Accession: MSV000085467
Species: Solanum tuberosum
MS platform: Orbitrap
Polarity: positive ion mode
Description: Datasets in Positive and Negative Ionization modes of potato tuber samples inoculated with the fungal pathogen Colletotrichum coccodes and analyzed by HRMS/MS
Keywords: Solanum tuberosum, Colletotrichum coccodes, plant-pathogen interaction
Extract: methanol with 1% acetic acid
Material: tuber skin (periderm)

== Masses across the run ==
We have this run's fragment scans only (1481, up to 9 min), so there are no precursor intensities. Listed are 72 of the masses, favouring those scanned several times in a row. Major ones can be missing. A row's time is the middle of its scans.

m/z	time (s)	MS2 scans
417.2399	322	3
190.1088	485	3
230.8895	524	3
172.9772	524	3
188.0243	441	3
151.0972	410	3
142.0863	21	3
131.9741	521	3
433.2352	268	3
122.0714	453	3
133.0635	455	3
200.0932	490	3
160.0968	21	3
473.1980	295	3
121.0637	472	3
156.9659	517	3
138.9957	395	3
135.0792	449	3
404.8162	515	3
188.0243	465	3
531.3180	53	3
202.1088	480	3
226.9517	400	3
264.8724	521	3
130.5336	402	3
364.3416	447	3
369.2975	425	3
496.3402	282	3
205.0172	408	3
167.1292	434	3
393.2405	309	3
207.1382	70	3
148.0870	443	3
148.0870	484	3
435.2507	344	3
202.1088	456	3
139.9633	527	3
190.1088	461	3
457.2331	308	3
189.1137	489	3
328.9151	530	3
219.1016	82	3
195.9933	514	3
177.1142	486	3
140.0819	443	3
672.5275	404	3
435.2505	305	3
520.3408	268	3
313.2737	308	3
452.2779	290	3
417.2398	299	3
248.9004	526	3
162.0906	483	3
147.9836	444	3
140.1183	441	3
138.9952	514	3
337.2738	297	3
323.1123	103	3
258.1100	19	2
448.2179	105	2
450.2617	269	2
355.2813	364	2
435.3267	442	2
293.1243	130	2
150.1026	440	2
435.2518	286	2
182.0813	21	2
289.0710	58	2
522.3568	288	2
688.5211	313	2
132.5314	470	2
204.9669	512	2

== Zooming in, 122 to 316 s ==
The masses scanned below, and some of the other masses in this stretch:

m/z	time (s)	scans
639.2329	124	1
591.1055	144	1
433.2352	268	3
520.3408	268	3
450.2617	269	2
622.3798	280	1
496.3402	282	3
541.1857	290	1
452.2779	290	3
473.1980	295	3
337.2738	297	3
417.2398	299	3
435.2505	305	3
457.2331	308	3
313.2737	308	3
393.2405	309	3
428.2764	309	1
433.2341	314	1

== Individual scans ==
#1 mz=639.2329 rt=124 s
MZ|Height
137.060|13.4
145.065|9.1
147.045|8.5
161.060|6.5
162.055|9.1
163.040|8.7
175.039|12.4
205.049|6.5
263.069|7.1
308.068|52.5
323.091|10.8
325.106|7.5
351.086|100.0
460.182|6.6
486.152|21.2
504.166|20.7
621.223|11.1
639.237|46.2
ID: Likely formula C36H34N2O9 ([M+H]+, ion C36H35N2O9+). (p = 0.80).
Peak assignments:
137.060 C8H9O2+
145.065 C10H9O+
147.045 C9H7O2+
161.060 C10H9O2+
162.055 C9H8NO2+
163.040 C9H7O3+
175.039 C10H7O3+
308.068 C18H12O5+•
323.091 C19H15O5+
325.106 C14H17N2O7+
351.086 C20H15O6+
504.166 C28H26NO8+
621.223 C36H33N2O8+ (loss of H2O)
639.237 precursor
Chance of each structure for C36H34N2O9 [M+H]+:
COc1cc(C2Oc3c(OC)cc(C=CC(=O)NC=Cc4ccc(O)cc4)cc3C2C(=O)NCC(O)c2ccc(O)cc2)ccc1O (in silico) (7%)
COc1cc(C=C(Oc2ccc(C=CC(=O)NC=Cc3ccc(O)cc3)cc2OC)C(=O)NCC(O)c2ccc(O)cc2)ccc1O (in silico) (5%)
not listed (88%)

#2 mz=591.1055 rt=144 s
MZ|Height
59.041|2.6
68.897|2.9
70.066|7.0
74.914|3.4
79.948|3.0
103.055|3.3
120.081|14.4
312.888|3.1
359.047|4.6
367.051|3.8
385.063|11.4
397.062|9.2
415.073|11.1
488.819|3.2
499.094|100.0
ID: Mass differences fit C6H8O6 to 415.073. Small ions: 120.081 C8H10N+, 70.066 C4H8N+.

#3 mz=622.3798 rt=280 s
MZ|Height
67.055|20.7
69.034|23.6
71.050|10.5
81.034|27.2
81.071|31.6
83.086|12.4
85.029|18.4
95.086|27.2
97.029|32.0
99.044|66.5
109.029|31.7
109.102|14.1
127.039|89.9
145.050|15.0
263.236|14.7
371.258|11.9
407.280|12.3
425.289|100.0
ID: Likely formula C30H52O12 ([M+NH4]+, ion C30H56NO12+). (p = 1.00).
Peak assignments:
67.055 C5H7+
69.034 C4H5O+
71.050 C4H7O+
81.034 C5H5O+
81.071 C6H9+
83.086 C6H11+
85.029 C4H5O2+
95.086 C7H11+
97.029 C5H5O2+
99.044 C5H7O2+
109.029 C6H5O2+
109.102 C8H13+
127.039 C6H7O3+
145.050 C6H9O4+
425.289 C24H41O6+
Chance of each structure for C30H52O12 [M+NH4]+:
CCCCCC=CCC=CCCCCCCCC(=O)OCC1(OC2OC(CO)C(O)C(O)C2O)OC(CO)C(O)C1O (6%)
CCCCCC=CCC=CCCCCCCCC(=O)OCC1OC(OC2(CO)OC(CO)C(O)C2O)C(O)C(O)C1O (6%)
CCCCCC=CCC=CCCCCCCCC(=O)OCC1OC(CO)(OC2OC(CO)C(O)C(O)C2O)C(O)C1O (3%)
CCCCCC=CCC=CCCCCCCCC(=O)OCC1OC(OC2OC(CO)C(O)C(O)C2O)C(O)C(O)C1O (3%)
not listed (82%)

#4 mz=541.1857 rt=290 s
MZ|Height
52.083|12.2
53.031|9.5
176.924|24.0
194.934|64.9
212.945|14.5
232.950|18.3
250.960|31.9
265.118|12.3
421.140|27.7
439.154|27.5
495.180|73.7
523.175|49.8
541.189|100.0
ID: Tentative composition C32H29O8+.

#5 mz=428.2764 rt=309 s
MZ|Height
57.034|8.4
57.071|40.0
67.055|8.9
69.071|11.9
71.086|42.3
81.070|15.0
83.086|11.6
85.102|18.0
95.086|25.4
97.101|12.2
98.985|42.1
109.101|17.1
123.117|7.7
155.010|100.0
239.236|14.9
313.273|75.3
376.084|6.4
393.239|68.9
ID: Probably LPA 16:0, C19H39O7P, as [M+NH4]+. (p = 0.77).
Peak assignments:
57.034 C3H5O+
57.071 C4H9+
67.055 C5H7+
69.071 C5H9+
71.086 C5H11+
81.070 C6H9+
83.086 C6H11+
85.102 C6H13+
95.086 C7H11+
97.101 C7H13+
98.985 H4O4P+
109.101 C8H13+
123.117 C9H15+
155.010 C3H8O5P+
239.236 C16H31O+
393.239 C19H38O6P+ (loss of H2O + NH3)

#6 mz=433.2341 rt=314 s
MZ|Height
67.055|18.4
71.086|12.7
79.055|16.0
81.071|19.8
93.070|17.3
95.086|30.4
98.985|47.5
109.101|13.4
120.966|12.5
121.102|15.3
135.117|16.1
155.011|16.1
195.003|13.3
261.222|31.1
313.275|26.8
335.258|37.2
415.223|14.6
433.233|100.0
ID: Elutes with scan 5, and together they fit one molecule, C19H39O7P, as [M+NH4]+ there and [M+Na]+ here. Without that clue: Likely formula C21H37O7P ([M+H]+, ion C21H38O7P+). (p = 0.89).
Peak assignments:
67.055 C5H7+
71.086 C5H11+
79.055 C6H7+
81.071 C6H9+
93.070 C7H9+
95.086 C7H11+
98.985 H4O4P+
109.101 C8H13+
121.102 C9H13+
135.117 C10H15+
155.011 C3H8O5P+
261.222 C18H29O+
313.275 C19H37O3+
335.258 C21H35O3+ (loss of H3PO4)
415.223 C21H36O6P+ (loss of H2O)
433.233 precursor

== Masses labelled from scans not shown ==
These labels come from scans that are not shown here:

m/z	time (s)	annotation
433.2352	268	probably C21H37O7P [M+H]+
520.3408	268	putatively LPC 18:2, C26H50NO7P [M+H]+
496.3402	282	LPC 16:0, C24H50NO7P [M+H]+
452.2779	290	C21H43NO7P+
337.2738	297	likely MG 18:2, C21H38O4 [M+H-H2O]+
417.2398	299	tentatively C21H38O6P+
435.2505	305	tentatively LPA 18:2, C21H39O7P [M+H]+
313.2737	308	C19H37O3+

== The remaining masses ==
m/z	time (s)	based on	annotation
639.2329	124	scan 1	probably C36H34N2O9 [M+H]+
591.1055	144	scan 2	no label
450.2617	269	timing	probably [M+NH4]+ of the molecule that gives 433.2352 (C21H37O7P)
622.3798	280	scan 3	probably C30H52O12 [M+NH4]+
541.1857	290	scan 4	tentatively C32H29O8+
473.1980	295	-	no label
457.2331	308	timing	probably [M+Na]+ of the molecule that gives 435.2505 (tentatively LPA 18:2)
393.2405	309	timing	probably [M+H-H2O]+ of the molecule that gives 428.2764 (likely LPA 16:0)
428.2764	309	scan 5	likely LPA 16:0, C19H39O7P [M+NH4]+
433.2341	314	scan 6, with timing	probably C21H37O7P [M+H]+, though it may just be [M+Na]+ of the molecule that gives 428.2764 (likely LPA 16:0)

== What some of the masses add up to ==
- At 268 s, 2 masses probably come from one molecule, C21H37O7P: 433.2352 [M+H]+ and 450.2617 [M+NH4]+.
- At 305 s, 2 masses probably come from one molecule, tentatively LPA 18:2 (C21H39O7P): 435.2505 [M+H]+ and 457.2331 [M+Na]+.
- At 309 s, 2 masses probably come from one molecule, likely LPA 16:0 (C19H39O7P): 428.2764 [M+NH4]+ and 393.2405 [M+H-H2O]+.